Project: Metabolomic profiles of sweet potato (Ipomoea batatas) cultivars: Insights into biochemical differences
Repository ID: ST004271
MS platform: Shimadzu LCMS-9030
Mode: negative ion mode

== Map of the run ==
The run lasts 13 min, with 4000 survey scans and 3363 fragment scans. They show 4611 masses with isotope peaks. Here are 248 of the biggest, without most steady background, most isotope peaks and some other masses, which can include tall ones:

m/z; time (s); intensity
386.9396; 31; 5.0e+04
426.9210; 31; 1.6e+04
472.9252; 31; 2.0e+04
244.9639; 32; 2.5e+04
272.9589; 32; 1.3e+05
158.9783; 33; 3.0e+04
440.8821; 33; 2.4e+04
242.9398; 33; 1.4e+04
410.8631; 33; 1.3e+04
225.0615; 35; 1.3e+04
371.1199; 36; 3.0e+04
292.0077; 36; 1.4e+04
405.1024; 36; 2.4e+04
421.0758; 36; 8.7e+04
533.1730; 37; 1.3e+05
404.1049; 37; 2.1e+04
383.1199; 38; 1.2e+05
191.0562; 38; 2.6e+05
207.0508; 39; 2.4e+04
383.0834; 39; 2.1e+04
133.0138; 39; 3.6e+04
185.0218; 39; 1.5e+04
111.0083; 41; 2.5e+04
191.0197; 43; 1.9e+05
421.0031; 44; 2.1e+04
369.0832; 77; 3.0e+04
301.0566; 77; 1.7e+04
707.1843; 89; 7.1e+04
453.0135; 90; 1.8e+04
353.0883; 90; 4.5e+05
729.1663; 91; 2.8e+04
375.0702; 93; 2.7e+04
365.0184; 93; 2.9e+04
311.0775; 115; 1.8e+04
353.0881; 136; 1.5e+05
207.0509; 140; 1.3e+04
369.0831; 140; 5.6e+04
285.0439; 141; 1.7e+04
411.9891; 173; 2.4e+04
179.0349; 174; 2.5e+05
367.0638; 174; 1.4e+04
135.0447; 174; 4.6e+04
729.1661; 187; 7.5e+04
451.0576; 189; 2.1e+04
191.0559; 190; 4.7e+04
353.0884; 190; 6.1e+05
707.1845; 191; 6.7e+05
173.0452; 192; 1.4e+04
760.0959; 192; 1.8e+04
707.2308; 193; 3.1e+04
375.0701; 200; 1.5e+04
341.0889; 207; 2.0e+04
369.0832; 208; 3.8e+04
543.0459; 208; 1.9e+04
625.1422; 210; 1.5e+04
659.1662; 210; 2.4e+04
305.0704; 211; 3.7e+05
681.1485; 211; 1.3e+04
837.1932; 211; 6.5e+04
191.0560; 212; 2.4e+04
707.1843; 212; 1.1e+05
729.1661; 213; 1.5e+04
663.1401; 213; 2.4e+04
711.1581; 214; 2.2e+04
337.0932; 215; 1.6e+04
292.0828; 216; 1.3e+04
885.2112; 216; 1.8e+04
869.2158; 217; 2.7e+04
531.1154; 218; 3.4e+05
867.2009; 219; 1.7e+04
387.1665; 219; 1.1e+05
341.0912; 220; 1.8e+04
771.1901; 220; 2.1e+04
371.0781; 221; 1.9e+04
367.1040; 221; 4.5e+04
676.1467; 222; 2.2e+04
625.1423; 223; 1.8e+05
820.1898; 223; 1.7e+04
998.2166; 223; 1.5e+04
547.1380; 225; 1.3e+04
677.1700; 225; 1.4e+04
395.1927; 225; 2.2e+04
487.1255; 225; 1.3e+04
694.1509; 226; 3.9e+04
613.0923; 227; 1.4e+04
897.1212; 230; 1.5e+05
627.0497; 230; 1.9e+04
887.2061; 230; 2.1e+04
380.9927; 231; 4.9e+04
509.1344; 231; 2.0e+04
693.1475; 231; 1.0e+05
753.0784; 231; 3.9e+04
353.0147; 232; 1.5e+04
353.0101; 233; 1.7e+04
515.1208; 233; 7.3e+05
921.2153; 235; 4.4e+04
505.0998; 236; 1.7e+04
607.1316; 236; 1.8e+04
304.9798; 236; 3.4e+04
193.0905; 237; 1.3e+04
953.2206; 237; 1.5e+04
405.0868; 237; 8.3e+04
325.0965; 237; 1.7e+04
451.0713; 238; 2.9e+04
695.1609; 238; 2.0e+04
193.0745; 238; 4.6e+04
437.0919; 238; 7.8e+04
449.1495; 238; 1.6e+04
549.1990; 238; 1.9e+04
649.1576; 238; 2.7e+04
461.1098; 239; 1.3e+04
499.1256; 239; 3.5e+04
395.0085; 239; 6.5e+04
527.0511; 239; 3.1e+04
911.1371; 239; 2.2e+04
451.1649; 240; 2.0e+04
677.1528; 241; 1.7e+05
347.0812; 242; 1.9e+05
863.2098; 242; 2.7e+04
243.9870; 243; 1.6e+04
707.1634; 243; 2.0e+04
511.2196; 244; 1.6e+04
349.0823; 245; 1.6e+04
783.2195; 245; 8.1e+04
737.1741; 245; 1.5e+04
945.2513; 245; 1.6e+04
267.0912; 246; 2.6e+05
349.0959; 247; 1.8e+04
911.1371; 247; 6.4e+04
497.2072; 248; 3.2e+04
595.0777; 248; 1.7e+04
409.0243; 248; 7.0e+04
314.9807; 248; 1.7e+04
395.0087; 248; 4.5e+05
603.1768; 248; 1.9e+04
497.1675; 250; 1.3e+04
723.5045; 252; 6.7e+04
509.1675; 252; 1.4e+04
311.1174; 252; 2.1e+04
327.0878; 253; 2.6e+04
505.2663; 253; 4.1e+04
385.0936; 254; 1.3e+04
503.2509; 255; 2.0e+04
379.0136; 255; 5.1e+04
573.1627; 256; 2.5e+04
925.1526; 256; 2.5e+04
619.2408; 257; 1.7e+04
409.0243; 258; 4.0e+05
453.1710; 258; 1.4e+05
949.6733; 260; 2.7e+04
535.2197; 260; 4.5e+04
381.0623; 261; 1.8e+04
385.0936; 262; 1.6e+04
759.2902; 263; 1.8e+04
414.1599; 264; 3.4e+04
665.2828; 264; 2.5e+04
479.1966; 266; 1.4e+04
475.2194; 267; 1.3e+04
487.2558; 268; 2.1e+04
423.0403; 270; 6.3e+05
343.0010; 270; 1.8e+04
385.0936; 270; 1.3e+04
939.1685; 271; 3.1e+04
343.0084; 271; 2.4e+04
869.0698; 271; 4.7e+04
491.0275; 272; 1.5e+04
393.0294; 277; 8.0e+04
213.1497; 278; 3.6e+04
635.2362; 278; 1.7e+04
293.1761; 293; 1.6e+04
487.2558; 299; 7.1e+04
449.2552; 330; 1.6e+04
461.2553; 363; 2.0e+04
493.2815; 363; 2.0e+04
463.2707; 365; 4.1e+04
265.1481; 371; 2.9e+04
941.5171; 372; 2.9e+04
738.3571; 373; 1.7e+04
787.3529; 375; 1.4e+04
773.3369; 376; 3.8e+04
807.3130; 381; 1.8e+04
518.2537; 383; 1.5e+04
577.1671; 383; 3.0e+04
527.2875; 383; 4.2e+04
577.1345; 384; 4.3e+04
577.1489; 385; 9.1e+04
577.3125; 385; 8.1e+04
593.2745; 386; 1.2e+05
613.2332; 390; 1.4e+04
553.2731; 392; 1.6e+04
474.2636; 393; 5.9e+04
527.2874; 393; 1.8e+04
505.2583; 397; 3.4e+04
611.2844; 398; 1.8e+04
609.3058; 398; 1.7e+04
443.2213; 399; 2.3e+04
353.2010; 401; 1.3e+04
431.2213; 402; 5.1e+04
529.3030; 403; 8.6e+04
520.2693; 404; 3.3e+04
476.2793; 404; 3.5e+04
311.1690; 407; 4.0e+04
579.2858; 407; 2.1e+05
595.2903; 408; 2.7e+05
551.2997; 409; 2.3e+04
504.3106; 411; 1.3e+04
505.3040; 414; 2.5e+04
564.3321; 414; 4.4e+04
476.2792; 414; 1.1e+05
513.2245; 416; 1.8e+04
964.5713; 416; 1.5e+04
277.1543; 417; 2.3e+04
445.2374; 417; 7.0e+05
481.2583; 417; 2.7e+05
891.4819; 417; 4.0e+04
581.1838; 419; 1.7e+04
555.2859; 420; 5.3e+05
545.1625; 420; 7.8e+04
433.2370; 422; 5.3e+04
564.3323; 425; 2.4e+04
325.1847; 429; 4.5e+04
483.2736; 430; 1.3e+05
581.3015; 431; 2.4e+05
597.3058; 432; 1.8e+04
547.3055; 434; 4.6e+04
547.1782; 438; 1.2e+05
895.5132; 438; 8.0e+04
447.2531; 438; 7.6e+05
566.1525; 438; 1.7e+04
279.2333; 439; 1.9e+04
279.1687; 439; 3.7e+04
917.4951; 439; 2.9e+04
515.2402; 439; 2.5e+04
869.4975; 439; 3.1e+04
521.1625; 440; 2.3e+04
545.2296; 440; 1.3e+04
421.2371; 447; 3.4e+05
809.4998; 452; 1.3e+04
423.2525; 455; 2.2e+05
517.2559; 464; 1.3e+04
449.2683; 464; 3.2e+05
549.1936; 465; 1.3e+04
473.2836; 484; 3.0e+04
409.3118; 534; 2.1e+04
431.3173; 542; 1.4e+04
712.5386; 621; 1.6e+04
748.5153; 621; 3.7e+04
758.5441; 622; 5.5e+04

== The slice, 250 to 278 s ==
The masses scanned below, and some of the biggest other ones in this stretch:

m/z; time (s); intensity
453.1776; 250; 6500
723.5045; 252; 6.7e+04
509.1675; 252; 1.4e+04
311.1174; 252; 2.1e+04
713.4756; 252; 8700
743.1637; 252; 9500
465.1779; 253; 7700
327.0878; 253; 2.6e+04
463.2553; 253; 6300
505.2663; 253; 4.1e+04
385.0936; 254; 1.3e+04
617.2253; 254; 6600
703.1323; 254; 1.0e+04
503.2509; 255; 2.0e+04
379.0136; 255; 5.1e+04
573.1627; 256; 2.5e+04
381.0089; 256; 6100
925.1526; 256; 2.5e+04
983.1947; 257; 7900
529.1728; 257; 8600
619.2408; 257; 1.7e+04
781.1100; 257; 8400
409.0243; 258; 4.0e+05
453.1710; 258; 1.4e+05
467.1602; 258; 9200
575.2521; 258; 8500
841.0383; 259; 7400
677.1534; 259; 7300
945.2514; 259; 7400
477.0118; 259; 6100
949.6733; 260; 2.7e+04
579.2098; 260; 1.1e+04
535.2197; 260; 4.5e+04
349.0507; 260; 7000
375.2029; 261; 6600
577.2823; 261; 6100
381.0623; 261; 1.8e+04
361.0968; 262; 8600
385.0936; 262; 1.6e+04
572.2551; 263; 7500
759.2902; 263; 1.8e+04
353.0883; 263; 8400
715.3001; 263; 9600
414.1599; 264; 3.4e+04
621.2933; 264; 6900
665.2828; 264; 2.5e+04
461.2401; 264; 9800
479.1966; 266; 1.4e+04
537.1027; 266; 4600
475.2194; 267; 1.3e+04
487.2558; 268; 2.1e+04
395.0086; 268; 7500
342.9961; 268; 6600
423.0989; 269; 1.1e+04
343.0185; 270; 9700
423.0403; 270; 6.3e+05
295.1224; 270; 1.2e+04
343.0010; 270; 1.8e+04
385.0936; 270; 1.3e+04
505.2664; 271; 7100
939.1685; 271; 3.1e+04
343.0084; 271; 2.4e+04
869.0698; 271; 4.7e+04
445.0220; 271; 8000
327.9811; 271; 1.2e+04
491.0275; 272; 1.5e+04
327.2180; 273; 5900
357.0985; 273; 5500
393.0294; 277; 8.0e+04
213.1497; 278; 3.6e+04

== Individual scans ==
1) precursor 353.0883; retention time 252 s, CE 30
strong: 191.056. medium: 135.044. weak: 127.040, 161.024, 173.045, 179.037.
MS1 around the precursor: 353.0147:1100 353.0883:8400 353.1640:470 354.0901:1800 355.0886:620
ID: [M-H]- of Chlorogenic Acid (C16H18O9); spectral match. O=C(C=Cc1ccc(O)c(O)c1)OC1CC(O)(C(=O)O)CC(O)C1O Could also be 1-Caffeoylquinic acid (O=C(C=Cc1ccc(O)c(O)c1)OC1(C(=O)O)CC(O)C(O)C(O)C1). (Organooxygen compounds).
Peak assignments: 127.040 C6H7O3-; 135.044 C8H7O2-; 161.024 C9H5O3-; 173.045 C7H9O5-; 191.056 C7H11O6-

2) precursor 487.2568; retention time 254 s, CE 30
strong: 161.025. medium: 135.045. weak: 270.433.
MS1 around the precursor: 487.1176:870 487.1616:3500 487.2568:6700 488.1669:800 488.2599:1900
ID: Ion formula probably C24H39O10-. This ion alone may not settle the call.
Peak assignments: 135.045 C8H7O2-; 161.025 C9H5O3-

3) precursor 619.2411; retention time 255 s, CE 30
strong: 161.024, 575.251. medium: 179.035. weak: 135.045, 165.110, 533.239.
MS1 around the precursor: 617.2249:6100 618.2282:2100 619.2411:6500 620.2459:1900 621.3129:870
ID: Ion formula probably C31H39O13-.
Peak assignments: 161.024 C9H5O3-; 179.035 C9H7O4-; 533.239 C28H37O10- (C3H2O3 lost); 575.251 C30H39O11- (CO2 lost)

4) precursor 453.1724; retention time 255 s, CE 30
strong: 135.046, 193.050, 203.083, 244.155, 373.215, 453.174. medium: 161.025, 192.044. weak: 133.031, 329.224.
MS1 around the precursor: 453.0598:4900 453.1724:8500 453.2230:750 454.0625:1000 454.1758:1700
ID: Likely formula C21H30N2O7S ([M-H]-, ion C21H29N2O7S-). A better scan would help confirm this.
Peak assignments: 135.046 C8H7O2-; 161.025 C9H5O3-; 193.050 C10H9O4-; 203.083 C11H11N2O2-; 244.155 C12H22NO4-; 329.224 C20H29N2O2-; 373.215 C21H29N2O4- (SO3 lost); 453.174 C21H29N2O7S- (precursor)
Chance of each structure for C21H30N2O7S [M-H]-: 0.09 O=C(CCCCCCCCCOS(=O)(=O)O)NC(Cc1c[nH]c2ccccc12)C(=O)O (in silico); 0.03 CC(CCCCCCCC(=O)NC(Cc1c[nH]c2ccccc12)C(=O)O)OS(=O)(=O)O (in silico); 0.88 none of these

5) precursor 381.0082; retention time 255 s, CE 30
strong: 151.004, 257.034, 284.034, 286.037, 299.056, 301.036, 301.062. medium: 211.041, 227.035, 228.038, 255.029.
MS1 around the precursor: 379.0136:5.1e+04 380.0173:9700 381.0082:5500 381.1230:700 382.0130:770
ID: The ion is C16H11O9S-. The selected precursor is its M+2 isotope peak.

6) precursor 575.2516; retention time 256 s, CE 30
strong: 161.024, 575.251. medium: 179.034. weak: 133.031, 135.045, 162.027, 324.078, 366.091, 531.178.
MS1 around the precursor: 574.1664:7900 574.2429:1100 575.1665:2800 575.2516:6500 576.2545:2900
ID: Appears at about the same time as scan 3, which has this ion among its fragments, so it may be a piece formed before the scan. From this scan alone: Likely formula C30H40O11 ([M-H]-, ion C30H39O11-).
Peak assignments: 135.045 C8H7O2-; 161.024 C9H5O3-; 179.034 C9H7O4-; 575.251 C30H39O11- (precursor)

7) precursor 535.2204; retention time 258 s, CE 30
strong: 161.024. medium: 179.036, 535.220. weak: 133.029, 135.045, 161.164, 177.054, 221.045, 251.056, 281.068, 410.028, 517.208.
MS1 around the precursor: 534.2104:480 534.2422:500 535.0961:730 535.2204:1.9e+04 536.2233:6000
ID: Likely formula C27H36O11 ([M-H]-, ion C27H35O11-).
Peak assignments: 133.029 C8H5O2-; 161.024 C9H5O3-; 179.036 C9H7O4-; 221.045 C11H9O5-; 517.208 C27H33O10- (H2O lost); 535.220 C27H35O11- (precursor)

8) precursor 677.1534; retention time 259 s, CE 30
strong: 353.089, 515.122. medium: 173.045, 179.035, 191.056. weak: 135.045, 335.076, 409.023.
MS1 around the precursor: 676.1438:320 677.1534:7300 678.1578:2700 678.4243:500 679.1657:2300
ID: Level 2: 3,4,5-tricaffeoylquinic acid | C34H30O15 | [M-H]- | O=C(C=Cc1ccc(O)c(O)c1)OC1CC(O)(C(=O)O)CC(OC(=O)C=Cc2ccc(O)c(O)c2)C1OC(=O)C=Cc1ccc(O)c(O)c1.
Peak assignments: 135.045 C8H7O2- (piece *C=Cc1ccc(O)c(O)c1); 173.045 C7H9O5-; 179.035 C9H7O4- caffeate; 191.056 C7H11O6- quinate; 335.076 C16H15O8-; 353.089 C16H17O9-

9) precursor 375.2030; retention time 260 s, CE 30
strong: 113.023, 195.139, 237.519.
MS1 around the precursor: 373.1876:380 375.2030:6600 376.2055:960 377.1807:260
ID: Likely formula C18H32O8 ([M-H]-, ion C18H31O8-).
Peak assignments: 195.139 C12H19O2-
Chance of each structure for C18H32O8 [M-H]-: 0.16 O=C(O)CCCCCCCC=CCCOC1OC(CO)C(O)C(O)C1O; 0.84 none of these

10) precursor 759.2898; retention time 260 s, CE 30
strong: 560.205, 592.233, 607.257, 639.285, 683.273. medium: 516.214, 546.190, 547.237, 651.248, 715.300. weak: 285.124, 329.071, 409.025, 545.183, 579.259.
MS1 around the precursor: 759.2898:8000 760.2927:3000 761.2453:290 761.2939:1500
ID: Precursor loses CO2 to 715.300. Tentative formulas, best first: C39H43N4O12-, score 0.11. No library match.

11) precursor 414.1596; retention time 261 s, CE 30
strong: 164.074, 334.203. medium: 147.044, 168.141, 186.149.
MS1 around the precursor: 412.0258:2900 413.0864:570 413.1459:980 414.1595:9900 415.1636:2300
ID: Likely formula C19H29NO7S ([M-H]-, ion C19H28NO7S-).
Peak assignments: 147.044 C9H7O2-; 186.149 C10H20NO2-; 334.203 C19H28NO4- (SO3 lost)
Chance of each structure for C19H29NO7S [M-H]-: 0.14 O=C(CCCCCCCCCOS(=O)(=O)O)NC(Cc1ccccc1)C(=O)O (in silico); 0.86 none of these

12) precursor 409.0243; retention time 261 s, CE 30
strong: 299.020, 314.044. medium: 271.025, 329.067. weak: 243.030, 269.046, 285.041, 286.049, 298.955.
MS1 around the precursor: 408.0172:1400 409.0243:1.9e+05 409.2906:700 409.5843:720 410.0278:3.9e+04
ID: The ion is C17H13O10S-. Likely class: Flavonoids.
Peak assignments: 314.044 C16H10O7-•; 329.067 C17H13O7- (SO3 lost)

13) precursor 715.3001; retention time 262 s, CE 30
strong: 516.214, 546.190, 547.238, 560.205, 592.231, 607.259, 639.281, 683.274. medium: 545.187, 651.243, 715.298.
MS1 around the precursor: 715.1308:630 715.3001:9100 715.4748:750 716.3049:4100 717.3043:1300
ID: Precursor loses CH4O to 683.274. Tentative formulas, best first: C38H43N4O10-, score 0.11. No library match.

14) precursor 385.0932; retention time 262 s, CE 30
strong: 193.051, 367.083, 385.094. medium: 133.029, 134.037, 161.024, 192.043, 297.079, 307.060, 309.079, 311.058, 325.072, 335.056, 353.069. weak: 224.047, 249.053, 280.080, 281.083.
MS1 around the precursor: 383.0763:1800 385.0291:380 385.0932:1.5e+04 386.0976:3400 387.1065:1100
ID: The ion is C20H17O8-.
Peak assignments: 133.029 C8H5O2-; 134.037 C8H6O2-•; 161.024 C9H5O3-; 192.043 C10H8O4-•; 193.051 C10H9O4-; 281.083 C17H13O4-; 307.060 C18H11O5- (C2H6O3 lost); 325.072 C18H13O6- (C2H4O2 lost); 335.056 C19H11O6-; 367.083 C20H15O7- (H2O lost); 385.094 C20H17O8- (precursor)

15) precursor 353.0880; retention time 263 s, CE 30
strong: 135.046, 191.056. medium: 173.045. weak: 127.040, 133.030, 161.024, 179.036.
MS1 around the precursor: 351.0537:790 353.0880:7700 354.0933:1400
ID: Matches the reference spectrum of Chlorogenic Acid. Formula C16H18O9, ion [M-H]-, structure O=C(C=Cc1ccc(O)c(O)c1)OC1CC(O)(C(=O)O)CC(O)C1O. Could also be Cryptochlorogenic acid (O=C(C=Cc1ccc(O)c(O)c1)OC1C(O)CC(O)(C(=O)O)CC1O). Compound class: Organooxygen compounds.
Peak assignments: 127.040 C6H7O3-; 133.030 C8H5O2-; 135.046 C8H7O2-; 161.024 C9H5O3-; 173.045 C7H9O5-; 191.056 C7H11O6-

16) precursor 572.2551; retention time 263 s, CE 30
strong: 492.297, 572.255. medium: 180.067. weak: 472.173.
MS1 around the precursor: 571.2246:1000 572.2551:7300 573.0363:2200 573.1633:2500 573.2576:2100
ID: Likely formula C27H43NO10S ([M-H]-, ion C27H42NO10S-). A better scan would help confirm this.
Peak assignments: 180.067 C9H10NO3-; 492.297 C27H42NO7- (SO3 lost); 572.255 C27H42NO10S- (precursor)

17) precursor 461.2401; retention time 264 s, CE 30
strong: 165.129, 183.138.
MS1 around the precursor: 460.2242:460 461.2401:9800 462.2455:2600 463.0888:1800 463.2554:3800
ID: Ion formula probably C22H37O10-.
Peak assignments: 165.129 C11H17O-; 183.138 C11H19O2-

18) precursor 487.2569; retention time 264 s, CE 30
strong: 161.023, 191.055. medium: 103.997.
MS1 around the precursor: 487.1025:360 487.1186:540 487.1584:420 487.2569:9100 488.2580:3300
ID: Ion formula probably C24H39O10-. This ion alone may not settle the call. Some main peaks are unassigned, so the spectrum may be mixed.

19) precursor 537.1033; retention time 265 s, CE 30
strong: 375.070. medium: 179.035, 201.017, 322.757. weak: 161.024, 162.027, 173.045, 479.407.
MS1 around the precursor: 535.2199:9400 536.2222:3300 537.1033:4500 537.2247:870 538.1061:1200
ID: Likely 3,4-di-O-caffeoylquinic acid, O=C(C=Cc1ccc(O)c(O)c1)OC1CC(O)(C(=O)O)CC(O)C1OC(=O)C=Cc1ccc(O)c(O)c1 (C25H24O12, [M+Na-2H]-). Likely class: Organooxygen compounds. This ion alone may not settle the call.
Peak assignments: 161.024 C9H5O3- (piece *C(=O)C=Cc1ccc(O)c(O)c1); 173.045 C7H9O5-; 179.035 C9H7O4- caffeate; 201.017 C9H6NaO4-

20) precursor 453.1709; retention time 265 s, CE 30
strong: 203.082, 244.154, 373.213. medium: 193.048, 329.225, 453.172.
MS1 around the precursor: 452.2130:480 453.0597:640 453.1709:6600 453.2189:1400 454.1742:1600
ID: Likely formula C21H30N2O7S ([M-H]-, ion C21H29N2O7S-).
Peak assignments: 203.082 C11H11N2O2-; 244.154 C12H22NO4-; 373.213 C21H29N2O4- (SO3 lost); 453.172 C21H29N2O7S- (precursor)
Chance of each structure for C21H30N2O7S [M-H]-: 0.13 O=C(CCCCCCCCCOS(=O)(=O)O)NC(Cc1c[nH]c2ccccc12)C(=O)O (in silico); 0.05 CC(CCCCCCCC(=O)NC(Cc1c[nH]c2ccccc12)C(=O)O)OS(=O)(=O)O (in silico); 0.82 none of these

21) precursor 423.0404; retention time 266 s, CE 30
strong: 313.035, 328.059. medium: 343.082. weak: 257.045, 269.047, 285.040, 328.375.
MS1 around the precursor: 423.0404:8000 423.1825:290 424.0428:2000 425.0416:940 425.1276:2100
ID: Likely formula C18H16O10S ([M-H]-, ion C18H15O10S-). Likely class: Flavonoids.
Peak assignments: 257.045 C14H9O5-; 313.035 C16H9O7-; 328.059 C17H12O7-•; 343.082 C18H15O7- (SO3 lost)
Chance of each structure for C18H16O10S [M-H]-: 0.06 Mikanin 3-O-sulfate, COc1ccc(-c2oc3cc(OC)c(OC)c(O)c3c(=O)c2OS(=O)(=O)O)cc1; 0.04 Quercetin 7,3',4'-trimethyl ether 3-sulfate, COc1cc(O)c2c(=O)c(OS(=O)(=O)O)c(-c3ccc(OC)c(OC)c3)oc2c1; 0.04 COc1ccc(-c2oc3cc(OS(=O)(=O)O)c(OC)c(O)c3c(=O)c2OC)cc1 (in silico); 0.86 none of these

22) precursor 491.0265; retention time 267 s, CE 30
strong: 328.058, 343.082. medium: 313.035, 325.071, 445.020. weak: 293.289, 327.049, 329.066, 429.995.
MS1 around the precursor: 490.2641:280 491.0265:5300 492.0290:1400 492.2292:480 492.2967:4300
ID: Comes out with scan 21, and the two masses fit one molecule, C18H16O10S, as [M-H]- there and [M-H+HCOONa]- here. That would make the ion C19H16NaO12S-.
Peak assignments: 325.071 C18H13O6-; 329.066 C17H13O7-; 343.082 C18H15O7-; 445.020 C18H14NaO10S- (CH2O2 lost)

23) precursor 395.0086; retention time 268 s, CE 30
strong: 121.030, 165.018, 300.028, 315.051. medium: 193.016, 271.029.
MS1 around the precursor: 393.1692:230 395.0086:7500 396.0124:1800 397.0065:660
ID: Likely formula C16H12O10S ([M-H]-, ion C16H11O10S-).
Peak assignments: 121.030 C7H5O2-; 165.018 C8H5O4-; 300.028 C15H8O7-•; 315.051 C16H11O7- (SO3 lost)
Chance of each structure for C16H12O10S [M-H]-: 0.07 Rhamnetin 3-O-sulfate, COc1cc(O)c2c(=O)c(OS(=O)(=O)O)c(-c3ccc(O)c(O)c3)oc2c1; 0.07 COc1cc(O)c2c(=O)c(O)c(-c3ccc(O)c(OS(=O)(=O)O)c3)oc2c1 (in silico); 0.86 none of these

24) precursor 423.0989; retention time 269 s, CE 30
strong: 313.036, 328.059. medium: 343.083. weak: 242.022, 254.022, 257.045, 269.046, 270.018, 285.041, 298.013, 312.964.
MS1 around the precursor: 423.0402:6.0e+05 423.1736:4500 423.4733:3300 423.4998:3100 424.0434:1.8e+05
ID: Tentative formulas, best first: C17H19N4O7S-, score 0.58. Top candidate: [M-H]- of C17H20N4O7S. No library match. The spectrum may be mixed.

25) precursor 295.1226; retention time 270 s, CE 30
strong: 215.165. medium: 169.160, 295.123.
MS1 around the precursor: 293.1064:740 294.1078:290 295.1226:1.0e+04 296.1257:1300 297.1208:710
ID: Ion formula probably C12H23O6S-. A better scan would help confirm this.
Peak assignments: 169.160 C11H21O-; 215.165 C12H23O3- (SO3 lost); 295.123 C12H23O6S- (precursor)

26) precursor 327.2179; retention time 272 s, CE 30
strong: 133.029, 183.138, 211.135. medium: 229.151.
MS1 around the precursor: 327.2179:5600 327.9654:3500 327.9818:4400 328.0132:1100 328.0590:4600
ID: A weak lead: FA 18:2;O3, C18H32O5, [M-H]-.
Peak assignments: 133.029 C8H5O2-; 183.138 C11H19O2-; 211.135 C12H19O3-

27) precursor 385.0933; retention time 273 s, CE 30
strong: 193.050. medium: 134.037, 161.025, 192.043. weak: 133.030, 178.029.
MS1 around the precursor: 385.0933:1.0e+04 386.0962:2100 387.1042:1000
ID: Likely formula C20H18O8 ([M-H]-, ion C20H17O8-).
Peak assignments: 133.030 C8H5O2-; 134.037 C8H6O2-•; 161.025 C9H5O3-; 192.043 C10H8O4-•; 193.050 C10H9O4-
Chance of each structure for C20H18O8 [M-H]-: 0.17 COC(=O)C=Cc1ccc2c(c1)OC(C(=O)OC)C(c1ccc(O)c(O)c1)O2; 0.05 COC(=O)C=Cc1ccc2c(c1)OC(c1ccc(O)c(O)c1)C(C(=O)OC)O2; 0.78 none of these

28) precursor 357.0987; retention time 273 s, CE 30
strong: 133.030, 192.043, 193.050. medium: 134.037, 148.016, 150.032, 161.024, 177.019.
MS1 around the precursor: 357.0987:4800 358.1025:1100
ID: Likely formula C19H18O7 ([M-H]-, ion C19H17O7-).
Peak assignments: 133.030 C8H5O2-; 134.037 C8H6O2-•; 150.032 C8H6O3-•; 161.024 C9H5O3-; 177.019 C9H5O4-; 192.043 C10H8O4-•; 193.050 C10H9O4-

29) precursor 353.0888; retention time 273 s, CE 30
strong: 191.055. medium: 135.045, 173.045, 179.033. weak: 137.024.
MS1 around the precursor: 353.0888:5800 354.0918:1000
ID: The ion is C16H17O9-. Likely class: Cinnamic acids and derivatives. Possibly formed in the source.
Peak assignments: 135.045 C8H7O2-; 137.024 C7H5O3-; 173.045 C7H9O5-; 191.055 C7H11O6-

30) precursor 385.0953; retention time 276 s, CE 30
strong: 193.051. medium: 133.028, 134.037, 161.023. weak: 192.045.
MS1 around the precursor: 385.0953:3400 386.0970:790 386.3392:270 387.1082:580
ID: Tentative formulas, best first: C21H13N4O4-, score 0.27. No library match.

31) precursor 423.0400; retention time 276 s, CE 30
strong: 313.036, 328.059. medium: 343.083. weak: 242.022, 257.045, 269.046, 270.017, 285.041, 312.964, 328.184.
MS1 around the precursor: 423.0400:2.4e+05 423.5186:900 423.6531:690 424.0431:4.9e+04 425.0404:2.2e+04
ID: Likely formula C18H16O10S ([M-H]-, ion C18H15O10S-). Likely class: Flavonoids.
Peak assignments: 313.036 C16H9O7-; 328.059 C17H12O7-•; 343.083 C18H15O7- (SO3 lost)
Chance of each structure for C18H16O10S [M-H]-: 0.06 Mikanin 3-O-sulfate, COc1ccc(-c2oc3cc(OC)c(OC)c(O)c3c(=O)c2OS(=O)(=O)O)cc1; 0.04 Quercetin 7,3',4'-trimethyl ether 3-sulfate, COc1cc(O)c2c(=O)c(OS(=O)(=O)O)c(-c3ccc(OC)c(OC)c3)oc2c1; 0.04 COc1ccc(-c2oc3cc(OS(=O)(=O)O)c(OC)c(O)c3c(=O)c2OC)cc1 (in silico); 0.86 none of these

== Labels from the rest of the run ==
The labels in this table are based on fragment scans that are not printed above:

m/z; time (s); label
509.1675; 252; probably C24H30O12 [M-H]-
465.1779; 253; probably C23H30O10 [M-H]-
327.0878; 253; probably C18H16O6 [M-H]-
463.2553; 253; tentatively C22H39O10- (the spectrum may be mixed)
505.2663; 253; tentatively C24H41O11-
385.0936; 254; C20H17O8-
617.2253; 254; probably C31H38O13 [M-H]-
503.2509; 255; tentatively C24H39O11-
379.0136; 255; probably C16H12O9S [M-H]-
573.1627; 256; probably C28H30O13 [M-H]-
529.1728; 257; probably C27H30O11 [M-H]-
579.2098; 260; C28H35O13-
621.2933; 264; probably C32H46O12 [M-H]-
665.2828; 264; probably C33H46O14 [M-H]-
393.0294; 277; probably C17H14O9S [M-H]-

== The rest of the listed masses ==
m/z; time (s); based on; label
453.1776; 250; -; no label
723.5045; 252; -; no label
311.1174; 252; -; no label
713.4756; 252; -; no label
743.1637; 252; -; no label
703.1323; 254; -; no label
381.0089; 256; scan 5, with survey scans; probably an isotope peak of 379.0136
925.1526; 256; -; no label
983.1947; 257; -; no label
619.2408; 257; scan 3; tentatively C31H39O13-
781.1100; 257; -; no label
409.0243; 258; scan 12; C17H13O10S-, which with 477.0118 and 841.0383 fits [M-H]- of C17H14O10S
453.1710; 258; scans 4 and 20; probably C21H30N2O7S [M-H]-
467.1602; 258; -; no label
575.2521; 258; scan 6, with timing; C30H39O11-, probably an in-source fragment of the molecule that gives 619.2408 (tentatively C31H39O13-)
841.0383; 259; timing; probably [2M+Na-2H]- of the molecule that gives 409.0243 (C17H14O10S)
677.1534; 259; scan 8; putatively 3,4,5-tricaffeoylquinic acid, C34H30O15 [M-H]-
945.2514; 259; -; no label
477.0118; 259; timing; probably [M-H+HCOONa]- of the molecule that gives 409.0243 (C17H14O10S)
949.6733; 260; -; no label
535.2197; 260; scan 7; probably C27H36O11 [M-H]-
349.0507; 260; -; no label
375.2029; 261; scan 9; probably C18H32O8 [M-H]-
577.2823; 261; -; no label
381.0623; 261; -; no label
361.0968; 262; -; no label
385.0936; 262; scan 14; C20H17O8-
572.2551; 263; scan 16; probably C27H43NO10S [M-H]-
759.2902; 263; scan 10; no label
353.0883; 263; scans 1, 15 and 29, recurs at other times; putatively Chlorogenic Acid or an isomer, C16H18O9 [M-H]- (perhaps background, or a peak's tail)
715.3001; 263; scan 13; no label
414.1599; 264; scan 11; probably C19H29NO7S [M-H]-
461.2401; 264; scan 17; tentatively C22H37O10-
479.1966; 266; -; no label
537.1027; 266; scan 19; likely 3,4-di-O-caffeoylquinic acid, C25H24O12 [M+Na-2H]-
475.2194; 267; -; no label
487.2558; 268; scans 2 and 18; tentatively C24H39O10-
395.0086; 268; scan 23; probably C16H12O10S [M-H]-
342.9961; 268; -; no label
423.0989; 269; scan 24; no label
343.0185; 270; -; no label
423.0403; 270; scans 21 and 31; probably C18H16O10S [M-H]-
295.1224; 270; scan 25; tentatively C12H23O6S-
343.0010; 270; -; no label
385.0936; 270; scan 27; probably C20H18O8 [M-H]-
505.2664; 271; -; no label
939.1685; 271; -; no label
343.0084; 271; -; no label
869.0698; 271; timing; probably [2M+Na-2H]- of the molecule that gives 423.0403 (C18H16O10S)
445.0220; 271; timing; probably [M+Na-2H]- of the molecule that gives 423.0403 (C18H16O10S)
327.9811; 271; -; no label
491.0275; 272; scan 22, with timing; probably [M-H+HCOONa]- of the molecule that gives 423.0403 (C18H16O10S)
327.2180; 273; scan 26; tentatively FA 18:2;O3, C18H32O5 [M-H]-
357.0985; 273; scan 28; probably C19H18O7 [M-H]-
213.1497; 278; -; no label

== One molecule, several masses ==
- At 258 s, 3 masses probably come from one molecule, C17H14O10S: 409.0243 [M-H]-, 477.0118 [M-H+HCOONa]- and 841.0383 [2M+Na-2H]-.
- At 270 s, 4 masses probably come from one molecule, C18H16O10S: 423.0403 [M-H]-, 445.0220 [M+Na-2H]-, 491.0275 [M-H+HCOONa]- and 869.0698 [2M+Na-2H]-.